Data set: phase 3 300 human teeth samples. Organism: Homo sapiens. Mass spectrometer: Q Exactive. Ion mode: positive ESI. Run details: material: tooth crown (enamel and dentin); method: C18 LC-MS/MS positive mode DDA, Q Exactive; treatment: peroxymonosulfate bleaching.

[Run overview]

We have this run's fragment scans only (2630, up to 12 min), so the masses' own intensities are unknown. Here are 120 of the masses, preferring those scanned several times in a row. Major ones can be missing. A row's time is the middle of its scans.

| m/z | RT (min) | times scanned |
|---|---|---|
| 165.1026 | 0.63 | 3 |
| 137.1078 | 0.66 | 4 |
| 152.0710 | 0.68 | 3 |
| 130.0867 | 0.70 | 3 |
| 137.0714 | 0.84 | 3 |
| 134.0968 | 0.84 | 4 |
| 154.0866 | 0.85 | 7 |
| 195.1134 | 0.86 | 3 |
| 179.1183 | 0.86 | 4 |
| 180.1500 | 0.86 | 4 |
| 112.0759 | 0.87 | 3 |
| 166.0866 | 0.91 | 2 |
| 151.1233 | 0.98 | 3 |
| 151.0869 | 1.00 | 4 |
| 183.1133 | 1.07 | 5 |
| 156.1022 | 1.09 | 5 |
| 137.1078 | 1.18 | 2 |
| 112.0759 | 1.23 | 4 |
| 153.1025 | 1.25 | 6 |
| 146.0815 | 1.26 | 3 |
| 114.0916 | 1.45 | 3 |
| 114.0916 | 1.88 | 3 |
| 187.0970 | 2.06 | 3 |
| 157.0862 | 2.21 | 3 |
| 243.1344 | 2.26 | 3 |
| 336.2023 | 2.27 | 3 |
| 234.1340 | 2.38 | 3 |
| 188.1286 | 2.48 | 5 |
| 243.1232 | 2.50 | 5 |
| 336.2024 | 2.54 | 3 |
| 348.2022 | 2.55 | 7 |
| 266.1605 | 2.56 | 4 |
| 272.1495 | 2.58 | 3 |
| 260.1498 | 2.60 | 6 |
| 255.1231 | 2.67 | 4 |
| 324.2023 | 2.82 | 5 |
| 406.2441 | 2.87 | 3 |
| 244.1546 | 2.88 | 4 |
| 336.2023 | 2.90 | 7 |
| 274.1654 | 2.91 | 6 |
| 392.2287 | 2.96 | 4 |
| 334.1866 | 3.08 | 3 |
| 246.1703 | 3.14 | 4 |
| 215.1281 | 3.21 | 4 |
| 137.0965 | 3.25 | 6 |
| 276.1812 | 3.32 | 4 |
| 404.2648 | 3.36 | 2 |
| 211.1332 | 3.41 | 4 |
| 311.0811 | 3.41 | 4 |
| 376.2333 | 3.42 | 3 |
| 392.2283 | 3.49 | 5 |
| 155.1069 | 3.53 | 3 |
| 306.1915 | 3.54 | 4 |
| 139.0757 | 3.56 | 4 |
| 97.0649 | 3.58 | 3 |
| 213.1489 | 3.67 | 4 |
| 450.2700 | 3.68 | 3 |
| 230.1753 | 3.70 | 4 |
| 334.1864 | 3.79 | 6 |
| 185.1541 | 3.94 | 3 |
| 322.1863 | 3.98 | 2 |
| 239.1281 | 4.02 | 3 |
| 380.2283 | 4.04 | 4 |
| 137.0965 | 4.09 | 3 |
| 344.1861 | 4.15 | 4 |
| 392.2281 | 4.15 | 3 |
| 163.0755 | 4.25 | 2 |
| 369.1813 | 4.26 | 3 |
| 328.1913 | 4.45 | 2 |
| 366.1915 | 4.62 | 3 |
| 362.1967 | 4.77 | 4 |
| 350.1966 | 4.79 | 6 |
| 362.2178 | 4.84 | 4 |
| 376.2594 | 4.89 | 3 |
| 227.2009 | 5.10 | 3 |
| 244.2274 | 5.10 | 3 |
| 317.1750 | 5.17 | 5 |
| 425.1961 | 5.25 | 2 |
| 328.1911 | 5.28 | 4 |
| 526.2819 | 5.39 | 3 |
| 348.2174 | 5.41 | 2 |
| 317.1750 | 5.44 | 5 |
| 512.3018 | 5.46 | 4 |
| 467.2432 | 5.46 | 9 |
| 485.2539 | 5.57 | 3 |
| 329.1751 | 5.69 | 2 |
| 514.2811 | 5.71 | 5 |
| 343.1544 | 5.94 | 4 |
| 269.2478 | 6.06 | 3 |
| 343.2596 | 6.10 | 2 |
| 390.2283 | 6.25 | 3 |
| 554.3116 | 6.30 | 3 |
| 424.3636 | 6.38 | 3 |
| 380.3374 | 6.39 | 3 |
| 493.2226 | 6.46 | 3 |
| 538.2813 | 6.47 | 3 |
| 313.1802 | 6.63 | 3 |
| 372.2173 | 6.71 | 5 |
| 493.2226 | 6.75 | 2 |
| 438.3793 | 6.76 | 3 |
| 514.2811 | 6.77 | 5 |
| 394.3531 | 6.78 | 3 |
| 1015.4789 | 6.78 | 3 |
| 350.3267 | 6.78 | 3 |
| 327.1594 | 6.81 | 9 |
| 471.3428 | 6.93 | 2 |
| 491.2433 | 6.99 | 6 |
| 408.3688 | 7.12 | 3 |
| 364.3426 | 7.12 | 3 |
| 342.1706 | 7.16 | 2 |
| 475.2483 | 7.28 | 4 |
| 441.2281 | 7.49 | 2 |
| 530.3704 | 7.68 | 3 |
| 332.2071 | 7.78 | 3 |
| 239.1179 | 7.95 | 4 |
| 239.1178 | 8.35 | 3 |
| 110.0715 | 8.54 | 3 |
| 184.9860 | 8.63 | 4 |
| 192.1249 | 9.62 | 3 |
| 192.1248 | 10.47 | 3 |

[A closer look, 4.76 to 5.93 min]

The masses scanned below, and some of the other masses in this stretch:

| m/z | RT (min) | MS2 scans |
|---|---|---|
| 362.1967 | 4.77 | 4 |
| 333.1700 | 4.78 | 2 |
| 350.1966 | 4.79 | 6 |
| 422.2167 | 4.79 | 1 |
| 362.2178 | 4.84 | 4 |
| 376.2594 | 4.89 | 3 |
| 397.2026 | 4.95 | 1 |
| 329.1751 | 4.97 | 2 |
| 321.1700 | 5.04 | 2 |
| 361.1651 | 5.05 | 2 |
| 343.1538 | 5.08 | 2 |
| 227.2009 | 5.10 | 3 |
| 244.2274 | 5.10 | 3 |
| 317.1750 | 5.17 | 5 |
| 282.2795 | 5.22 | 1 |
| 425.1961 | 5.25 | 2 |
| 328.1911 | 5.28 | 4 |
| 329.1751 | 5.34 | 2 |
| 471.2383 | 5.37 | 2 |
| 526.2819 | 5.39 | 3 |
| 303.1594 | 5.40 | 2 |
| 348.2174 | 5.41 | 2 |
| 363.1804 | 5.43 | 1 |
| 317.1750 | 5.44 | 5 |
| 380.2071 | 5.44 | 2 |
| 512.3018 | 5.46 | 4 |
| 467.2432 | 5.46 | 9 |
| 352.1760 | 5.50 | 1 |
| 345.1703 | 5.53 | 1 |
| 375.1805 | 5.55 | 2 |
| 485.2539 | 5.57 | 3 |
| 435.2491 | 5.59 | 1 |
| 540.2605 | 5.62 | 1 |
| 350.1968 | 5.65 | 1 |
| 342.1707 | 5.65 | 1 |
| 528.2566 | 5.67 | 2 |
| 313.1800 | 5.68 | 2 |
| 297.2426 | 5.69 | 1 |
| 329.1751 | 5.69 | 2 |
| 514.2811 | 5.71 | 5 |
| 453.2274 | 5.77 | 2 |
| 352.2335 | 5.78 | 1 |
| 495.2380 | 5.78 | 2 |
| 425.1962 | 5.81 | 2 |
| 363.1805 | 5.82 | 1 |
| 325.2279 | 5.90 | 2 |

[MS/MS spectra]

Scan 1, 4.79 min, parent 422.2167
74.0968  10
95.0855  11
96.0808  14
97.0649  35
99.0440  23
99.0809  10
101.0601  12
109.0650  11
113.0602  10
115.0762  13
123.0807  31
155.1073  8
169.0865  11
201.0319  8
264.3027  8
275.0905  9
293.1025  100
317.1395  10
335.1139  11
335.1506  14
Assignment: Small ions: 169.0865 C9H13O3+, 155.1073 C9H15O2+, 113.0602 C6H9O2+, 109.0650 C7H9O+, 101.0601 C5H9O2+, 99.0809 C6H11O+, 99.0440 C5H7O2+, 97.0649 C6H9O+, 96.0808 C6H10N+, 95.0855 C7H11+, 74.0968 C4H12N+. Tentative formulas, best first: C22H32NO7+ 0.24. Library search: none.

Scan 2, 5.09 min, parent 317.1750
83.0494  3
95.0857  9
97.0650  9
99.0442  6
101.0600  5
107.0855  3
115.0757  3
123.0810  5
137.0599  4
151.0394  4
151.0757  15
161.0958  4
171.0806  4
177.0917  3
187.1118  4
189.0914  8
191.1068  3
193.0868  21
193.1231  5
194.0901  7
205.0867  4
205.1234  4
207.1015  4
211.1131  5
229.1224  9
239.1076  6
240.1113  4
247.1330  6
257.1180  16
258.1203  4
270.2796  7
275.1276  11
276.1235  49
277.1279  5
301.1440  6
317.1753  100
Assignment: Likely formula C19H24O4 ([M+H]+, ion C19H25O4+). Estimated probability 0.82.
Annotated peaks:
  m/z 83.0494 C5H7O+
  m/z 95.0857 C7H11+
  m/z 97.0650 C6H9O+
  m/z 99.0442 C5H7O2+
  m/z 101.0600 C5H9O2+
  m/z 107.0855 C8H11+
  m/z 115.0757 C6H11O2+
  m/z 137.0599 C8H9O2+
  m/z 151.0394 C8H7O3+
  m/z 151.0757 C9H11O2+
  m/z 161.0958 C11H13O+
  m/z 171.0806 C12H11O+
  m/z 177.0917 C11H13O2+
  m/z 187.1118 C13H15O+
  m/z 189.0914 C12H13O2+
  m/z 191.1068 C12H15O2+
  m/z 193.0868 C11H13O3+
  m/z 193.1231 C12H17O2+
  m/z 205.0867 C12H13O3+
  m/z 205.1234 C13H17O2+
  m/z 207.1015 C12H15O3+
  m/z 211.1131 C15H15O+
  m/z 229.1224 C15H17O2+
  m/z 239.1076 C16H15O2+
  m/z 247.1330 C15H19O3+
  m/z 257.1180 C16H17O3+
  m/z 275.1276 C16H19O4+
  m/z 301.1440 C18H21O4+
  m/z 317.1753 C19H25O4+ (precursor)

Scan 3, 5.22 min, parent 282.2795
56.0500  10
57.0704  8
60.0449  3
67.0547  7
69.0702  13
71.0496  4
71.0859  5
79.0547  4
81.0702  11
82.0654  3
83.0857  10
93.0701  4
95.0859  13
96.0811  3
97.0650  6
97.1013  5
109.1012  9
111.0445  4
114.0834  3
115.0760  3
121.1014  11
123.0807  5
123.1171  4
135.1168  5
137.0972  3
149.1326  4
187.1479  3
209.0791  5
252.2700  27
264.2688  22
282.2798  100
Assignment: [M+H-H2O]+ of C18H37NO2; a weak lead is 3-aminooctadec-5-ene-1,4-diol, CCCCCCCCCCCCC=CC(O)C(N)CCO or something close to it. Estimated probability 0.51.
Annotated peaks:
  m/z 56.0500 C3H6N+
  m/z 57.0704 C4H9+
  m/z 60.0449 C2H6NO+
  m/z 67.0547 C5H7+
  m/z 69.0702 C5H9+
  m/z 71.0496 C4H7O+
  m/z 71.0859 C5H11+
  m/z 79.0547 C6H7+
  m/z 81.0702 C6H9+
  m/z 82.0654 C5H8N+
  m/z 83.0857 C6H11+
  m/z 93.0701 C7H9+
  m/z 95.0859 C7H11+
  m/z 96.0811 C6H10N+
  m/z 97.0650 C6H9O+
  m/z 97.1013 C7H13+
  m/z 109.1012 C8H13+
  m/z 121.1014 C9H13+
  m/z 123.1171 C9H15+
  m/z 135.1168 C10H15+
  m/z 137.0972 C9H13O+
  m/z 149.1326 C11H17+
  m/z 252.2700 C17H34N+
  m/z 264.2688 C18H34N+
  m/z 282.2798 C18H36NO+ (precursor)

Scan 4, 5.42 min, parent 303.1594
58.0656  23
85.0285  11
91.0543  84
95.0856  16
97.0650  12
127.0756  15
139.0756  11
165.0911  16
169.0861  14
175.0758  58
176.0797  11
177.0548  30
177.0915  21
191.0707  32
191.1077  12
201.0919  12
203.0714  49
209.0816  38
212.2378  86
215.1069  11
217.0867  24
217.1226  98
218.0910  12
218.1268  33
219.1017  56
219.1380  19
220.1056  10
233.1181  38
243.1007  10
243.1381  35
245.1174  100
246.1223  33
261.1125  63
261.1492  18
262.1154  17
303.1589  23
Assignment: The ion is C18H23O4+. Estimated probability 0.98.
Annotated peaks:
  m/z 85.0285 C4H5O2+
  m/z 91.0543 C7H7+
  m/z 95.0856 C7H11+
  m/z 97.0650 C6H9O+
  m/z 127.0756 C7H11O2+
  m/z 139.0756 C8H11O2+
  m/z 165.0911 C10H13O2+
  m/z 169.0861 C9H13O3+
  m/z 175.0758 C11H11O2+
  m/z 177.0548 C10H9O3+
  m/z 177.0915 C11H13O2+
  m/z 191.0707 C11H11O3+
  m/z 191.1077 C12H15O2+
  m/z 201.0919 C13H13O2+
  m/z 203.0714 C12H11O3+
  m/z 209.0816 C11H13O4+
  m/z 215.1069 C14H15O2+
  m/z 217.0867 C13H13O3+
  m/z 217.1226 C14H17O2+
  m/z 219.1017 C13H15O3+
  m/z 219.1380 C14H19O2+
  m/z 233.1181 C14H17O3+
  m/z 243.1381 C16H19O2+
  m/z 245.1174 C15H17O3+
  m/z 261.1125 C15H17O4+
  m/z 261.1492 C16H21O3+
  m/z 303.1589 C18H23O4+ (precursor)

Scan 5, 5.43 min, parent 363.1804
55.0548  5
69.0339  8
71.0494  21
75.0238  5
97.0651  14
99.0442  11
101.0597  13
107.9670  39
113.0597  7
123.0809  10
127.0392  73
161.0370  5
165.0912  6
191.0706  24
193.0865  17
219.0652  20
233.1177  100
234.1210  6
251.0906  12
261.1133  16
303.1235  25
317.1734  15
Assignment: Likely formula C20H26O6 ([M+H]+, ion C20H27O6+). Estimated probability 0.96.
Annotated peaks:
  m/z 55.0548 C4H7+
  m/z 69.0339 C4H5O+
  m/z 71.0494 C4H7O+
  m/z 97.0651 C6H9O+
  m/z 99.0442 C5H7O2+
  m/z 101.0597 C5H9O2+
  m/z 113.0597 C6H9O2+
  m/z 127.0392 C6H7O3+
  m/z 165.0912 C10H13O2+
  m/z 191.0706 C11H11O3+
  m/z 193.0865 C11H13O3+
  m/z 219.0652 C12H11O4+
  m/z 233.1177 C14H17O3+
  m/z 261.1133 C15H17O4+
  m/z 303.1235 C17H19O5+

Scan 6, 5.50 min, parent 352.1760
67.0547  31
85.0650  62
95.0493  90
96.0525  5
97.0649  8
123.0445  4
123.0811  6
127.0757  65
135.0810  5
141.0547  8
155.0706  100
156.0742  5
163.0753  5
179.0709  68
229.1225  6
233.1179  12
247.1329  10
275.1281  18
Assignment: Likely formula C18H22O6 ([M+NH4]+, ion C18H26NO6+). Estimated probability 0.97.
Annotated peaks:
  m/z 67.0547 C5H7+
  m/z 85.0650 C5H9O+
  m/z 95.0493 C6H7O+
  m/z 97.0649 C6H9O+
  m/z 123.0445 C7H7O2+
  m/z 127.0757 C7H11O2+
  m/z 135.0810 C9H11O+
  m/z 141.0547 C7H9O3+
  m/z 155.0706 C8H11O3+
  m/z 163.0753 C10H11O2+
  m/z 179.0709 C10H11O3+
  m/z 229.1225 C15H17O2+
  m/z 233.1179 C14H17O3+
  m/z 247.1329 C15H19O3+
  m/z 275.1281 C16H19O4+

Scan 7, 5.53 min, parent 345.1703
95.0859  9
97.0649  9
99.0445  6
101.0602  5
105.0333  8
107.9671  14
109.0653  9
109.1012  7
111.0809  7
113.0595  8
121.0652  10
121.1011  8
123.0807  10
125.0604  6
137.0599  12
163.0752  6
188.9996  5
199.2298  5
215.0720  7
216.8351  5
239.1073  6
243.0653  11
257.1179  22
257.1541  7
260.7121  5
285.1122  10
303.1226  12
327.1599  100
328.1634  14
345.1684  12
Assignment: The ion is C20H25O5+. Estimated probability 0.99.
Annotated peaks:
  m/z 95.0859 C7H11+
  m/z 97.0649 C6H9O+
  m/z 99.0445 C5H7O2+
  m/z 101.0602 C5H9O2+
  m/z 105.0333 C7H5O+
  m/z 109.0653 C7H9O+
  m/z 109.1012 C8H13+
  m/z 111.0809 C7H11O+
  m/z 113.0595 C6H9O2+
  m/z 121.0652 C8H9O+
  m/z 121.1011 C9H13+
  m/z 125.0604 C7H9O2+
  m/z 137.0599 C8H9O2+
  m/z 163.0752 C10H11O2+
  m/z 239.1073 C16H15O2+
  m/z 243.0653 C14H11O4+
  m/z 257.1179 C16H17O3+
  m/z 257.1541 C17H21O2+
  m/z 285.1122 C17H17O4+
  m/z 303.1226 C17H19O5+
  m/z 327.1599 C20H23O4+
  m/z 345.1684 C20H25O5+ (precursor)

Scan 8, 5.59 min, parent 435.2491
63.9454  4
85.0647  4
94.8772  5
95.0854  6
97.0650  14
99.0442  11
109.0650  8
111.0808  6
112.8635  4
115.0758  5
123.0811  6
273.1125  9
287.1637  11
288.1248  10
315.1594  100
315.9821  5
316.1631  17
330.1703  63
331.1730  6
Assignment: Small ions: 115.0758 C6H11O2+, 111.0808 C7H11O+, 109.0650 C7H9O+, 99.0442 C5H7O2+, 97.0650 C6H9O+, 95.0854 C7H11+. Tentative formulas, best first: C23H35N2O6+ 0.22. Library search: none.

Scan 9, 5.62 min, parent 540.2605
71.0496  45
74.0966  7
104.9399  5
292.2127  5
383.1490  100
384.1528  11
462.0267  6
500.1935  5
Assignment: Tentative formulas, best first: C30H38NO8+ 0.59. Assuming C30H38NO8+: fragment formulas: 383.1490 C22H23O6+, 292.2127 C14H30NO5+, 74.0966 C4H12N+, 71.0496 C4H7O+. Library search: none.

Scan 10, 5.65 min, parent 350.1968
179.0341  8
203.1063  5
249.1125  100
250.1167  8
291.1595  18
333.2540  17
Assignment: Likely formula C19H24O5 ([M+NH4]+, ion C19H28NO5+). Estimated probability 0.93.
Annotated peaks:
  m/z 179.0341 C9H7O4+
  m/z 203.1063 C13H15O2+
  m/z 249.1125 C14H17O4+
  m/z 291.1595 C17H23O4+

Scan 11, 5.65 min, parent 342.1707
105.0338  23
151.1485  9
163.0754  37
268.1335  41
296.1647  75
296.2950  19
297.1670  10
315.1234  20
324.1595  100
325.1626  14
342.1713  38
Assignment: The ion is C20H24NO4+. Estimated probability 1.00.
Annotated peaks:
  m/z 105.0338 C7H5O+
  m/z 151.1485 C11H19+
  m/z 163.0754 C10H11O2+
  m/z 268.1335 C17H18NO2+
  m/z 296.1647 C19H22NO2+
  m/z 324.1595 C20H22NO3+
  m/z 342.1713 C20H24NO4+ (precursor)

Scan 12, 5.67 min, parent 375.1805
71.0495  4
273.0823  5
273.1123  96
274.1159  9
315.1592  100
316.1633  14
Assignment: Likely formula C21H26O6 ([M+H]+, ion C21H27O6+). Estimated probability 0.98.
Annotated peaks:
  m/z 71.0495 C4H7O+
  m/z 273.1123 C16H17O4+
  m/z 315.1592 C19H23O4+

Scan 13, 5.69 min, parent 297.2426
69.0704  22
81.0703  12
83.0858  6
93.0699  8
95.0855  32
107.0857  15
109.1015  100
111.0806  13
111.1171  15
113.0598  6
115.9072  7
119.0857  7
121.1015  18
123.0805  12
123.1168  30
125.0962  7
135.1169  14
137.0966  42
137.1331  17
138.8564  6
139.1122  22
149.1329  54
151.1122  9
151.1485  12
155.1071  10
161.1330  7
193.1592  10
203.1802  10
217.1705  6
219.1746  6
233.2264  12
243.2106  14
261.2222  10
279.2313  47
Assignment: The ion is C18H33O3+. Estimated probability 1.00.
Annotated peaks:
  m/z 69.0704 C5H9+
  m/z 81.0703 C6H9+
  m/z 83.0858 C6H11+
  m/z 93.0699 C7H9+
  m/z 95.0855 C7H11+
  m/z 107.0857 C8H11+
  m/z 109.1015 C8H13+
  m/z 111.0806 C7H11O+
  m/z 111.1171 C8H15+
  m/z 113.0598 C6H9O2+
  m/z 119.0857 C9H11+
  m/z 121.1015 C9H13+
  m/z 123.1168 C9H15+
  m/z 125.0962 C8H13O+
  m/z 135.1169 C10H15+
  m/z 137.0966 C9H13O+
  m/z 137.1331 C10H17+
  m/z 139.1122 C9H15O+
  m/z 149.1329 C11H17+
  m/z 151.1122 C10H15O+
  m/z 151.1485 C11H19+
  m/z 155.1071 C9H15O2+
  m/z 161.1330 C12H17+
  m/z 193.1592 C13H21O+
  m/z 203.1802 C15H23+
  m/z 219.1746 C15H23O+
  m/z 233.2264 C17H29+
  m/z 243.2106 C18H27+
  m/z 261.2222 C18H29O+

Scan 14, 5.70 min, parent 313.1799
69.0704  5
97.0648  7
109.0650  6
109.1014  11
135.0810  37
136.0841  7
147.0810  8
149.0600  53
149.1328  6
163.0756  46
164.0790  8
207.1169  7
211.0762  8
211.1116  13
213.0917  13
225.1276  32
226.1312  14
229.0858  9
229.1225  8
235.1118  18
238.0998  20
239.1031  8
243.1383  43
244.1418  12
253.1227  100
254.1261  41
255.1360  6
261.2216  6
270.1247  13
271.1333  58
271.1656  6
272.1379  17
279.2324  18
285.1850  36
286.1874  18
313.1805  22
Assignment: Likely formula C20H24O3 ([M+H]+, ion C20H25O3+). Estimated probability 0.93.
Annotated peaks:
  m/z 69.0704 C5H9+
  m/z 97.0648 C6H9O+
  m/z 109.0650 C7H9O+
  m/z 109.1014 C8H13+
  m/z 135.0810 C9H11O+
  m/z 147.0810 C10H11O+
  m/z 149.0600 C9H9O2+
  m/z 149.1328 C11H17+
  m/z 163.0756 C10H11O2+
  m/z 207.1169 C16H15+
  m/z 211.0762 C14H11O2+
  m/z 211.1116 C15H15O+
  m/z 213.0917 C14H13O2+
  m/z 225.1276 C16H17O+
  m/z 229.0858 C14H13O3+
  m/z 229.1225 C15H17O2+
  m/z 235.1118 C17H15O+
  m/z 238.0998 C16H14O2+•
  m/z 243.1383 C16H19O2+
  m/z 253.1227 C17H17O2+
  m/z 271.1333 C17H19O3+
  m/z 285.1850 C19H25O2+
  m/z 313.1805 C20H25O3+ (precursor)

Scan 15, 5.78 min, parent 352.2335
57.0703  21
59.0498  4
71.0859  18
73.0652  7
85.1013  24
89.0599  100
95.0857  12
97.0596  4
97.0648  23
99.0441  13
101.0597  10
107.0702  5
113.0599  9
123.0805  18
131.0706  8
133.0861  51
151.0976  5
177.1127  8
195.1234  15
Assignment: Likely formula C16H30O7 ([M+NH4]+, ion C16H34NO7+). Estimated probability 0.96. Likely class: Organooxygen compounds.
Annotated peaks:
  m/z 57.0703 C4H9+
  m/z 59.0498 C3H7O+
  m/z 71.0859 C5H11+
  m/z 73.0652 C4H9O+
  m/z 85.1013 C6H13+
  m/z 89.0599 C4H9O2+
  m/z 95.0857 C7H11+
  m/z 97.0648 C6H9O+
  m/z 99.0441 C5H7O2+
  m/z 101.0597 C5H9O2+
  m/z 107.0702 C4H11O3+
  m/z 113.0599 C6H9O2+
  m/z 131.0706 C6H11O3+
  m/z 133.0861 C6H13O3+
  m/z 151.0976 C6H15O4+
  m/z 177.1127 C8H17O4+
  m/z 195.1234 C8H19O5+

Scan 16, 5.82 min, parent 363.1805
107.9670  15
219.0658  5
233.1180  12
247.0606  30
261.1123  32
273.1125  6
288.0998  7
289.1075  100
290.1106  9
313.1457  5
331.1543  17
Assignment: Likely formula C20H26O6 ([M+H]+, ion C20H27O6+). Estimated probability 0.96.
Annotated peaks:
  m/z 219.0658 C12H11O4+
  m/z 233.1180 C14H17O3+
  m/z 247.0606 C13H11O5+
  m/z 261.1123 C15H17O4+
  m/z 273.1125 C16H17O4+
  m/z 289.1075 C16H17O5+
  m/z 331.1543 C19H23O5+

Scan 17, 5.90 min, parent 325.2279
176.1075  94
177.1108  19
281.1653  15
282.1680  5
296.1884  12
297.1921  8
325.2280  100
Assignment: The ion is C21H29N2O+. Estimated probability 1.00.
Annotated peaks:
  m/z 176.1075 C11H14NO+
  m/z 281.1653 C18H21N2O+
  m/z 296.1884 C19H24N2O+•
  m/z 325.2280 C21H29N2O+ (precursor)

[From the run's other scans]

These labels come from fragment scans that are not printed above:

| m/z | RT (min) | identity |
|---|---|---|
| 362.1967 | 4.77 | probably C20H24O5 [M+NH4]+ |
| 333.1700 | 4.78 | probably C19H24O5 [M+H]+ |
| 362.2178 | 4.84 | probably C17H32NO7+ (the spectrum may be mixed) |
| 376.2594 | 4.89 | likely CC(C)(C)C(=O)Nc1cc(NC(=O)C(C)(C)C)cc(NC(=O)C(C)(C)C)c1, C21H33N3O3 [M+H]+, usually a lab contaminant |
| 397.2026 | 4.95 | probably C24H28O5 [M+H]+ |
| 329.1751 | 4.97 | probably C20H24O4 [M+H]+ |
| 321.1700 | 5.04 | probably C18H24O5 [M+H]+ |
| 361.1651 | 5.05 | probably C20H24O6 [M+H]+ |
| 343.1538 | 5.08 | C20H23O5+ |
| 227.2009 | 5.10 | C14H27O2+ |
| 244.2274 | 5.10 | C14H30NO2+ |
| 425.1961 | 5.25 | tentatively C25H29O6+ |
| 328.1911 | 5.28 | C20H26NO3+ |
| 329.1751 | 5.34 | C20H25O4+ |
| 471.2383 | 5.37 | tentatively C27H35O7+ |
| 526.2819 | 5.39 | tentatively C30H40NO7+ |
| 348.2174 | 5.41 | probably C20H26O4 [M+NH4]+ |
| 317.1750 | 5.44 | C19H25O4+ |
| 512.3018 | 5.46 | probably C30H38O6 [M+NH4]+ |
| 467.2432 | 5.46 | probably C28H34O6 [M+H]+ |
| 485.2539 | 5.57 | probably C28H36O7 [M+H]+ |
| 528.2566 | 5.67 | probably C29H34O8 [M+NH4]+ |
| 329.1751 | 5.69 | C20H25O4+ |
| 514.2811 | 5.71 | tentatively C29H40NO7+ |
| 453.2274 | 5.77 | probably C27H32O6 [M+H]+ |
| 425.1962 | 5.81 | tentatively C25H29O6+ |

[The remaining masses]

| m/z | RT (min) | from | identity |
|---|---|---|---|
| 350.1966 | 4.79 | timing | probably [M+NH4]+ of the molecule that gives 333.1700 (C19H24O5) |
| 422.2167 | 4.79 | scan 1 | unknown |
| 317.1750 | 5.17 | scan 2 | probably C19H24O4 [M+H]+ |
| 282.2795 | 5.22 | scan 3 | tentatively 3-aminooctadec-5-ene-1,4-diol or an isomer, C18H37NO2 [M+H-H2O]+ |
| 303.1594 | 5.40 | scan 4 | C18H23O4+ |
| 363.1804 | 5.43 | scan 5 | probably C20H26O6 [M+H]+ |
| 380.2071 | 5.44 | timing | probably [M+NH4]+ of the molecule that gives 363.1804 (C20H26O6) |
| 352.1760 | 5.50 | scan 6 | probably C18H22O6 [M+NH4]+ |
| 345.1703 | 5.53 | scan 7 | C20H25O5+ |
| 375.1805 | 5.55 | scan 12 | probably C21H26O6 [M+H]+ |
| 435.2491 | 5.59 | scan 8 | unknown |
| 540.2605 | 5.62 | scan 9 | unknown |
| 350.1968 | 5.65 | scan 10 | probably C19H24O5 [M+NH4]+ |
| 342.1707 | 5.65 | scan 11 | C20H24NO4+ |
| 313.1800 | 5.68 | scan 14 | probably C20H24O3 [M+H]+ |
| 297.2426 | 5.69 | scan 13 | C18H33O3+ |
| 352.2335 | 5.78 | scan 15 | probably C16H30O7 [M+NH4]+ |
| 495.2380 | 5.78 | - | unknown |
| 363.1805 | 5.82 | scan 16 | probably C20H26O6 [M+H]+ |
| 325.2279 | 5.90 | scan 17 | C21H29N2O+ |

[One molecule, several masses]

- At 4.78 min, 2 masses probably come from one molecule, C19H24O5: 333.1700 [M+H]+ and 350.1966 [M+NH4]+.
- At 5.43 min, 2 masses probably come from one molecule, C20H26O6: 363.1804 [M+H]+ and 380.2071 [M+NH4]+.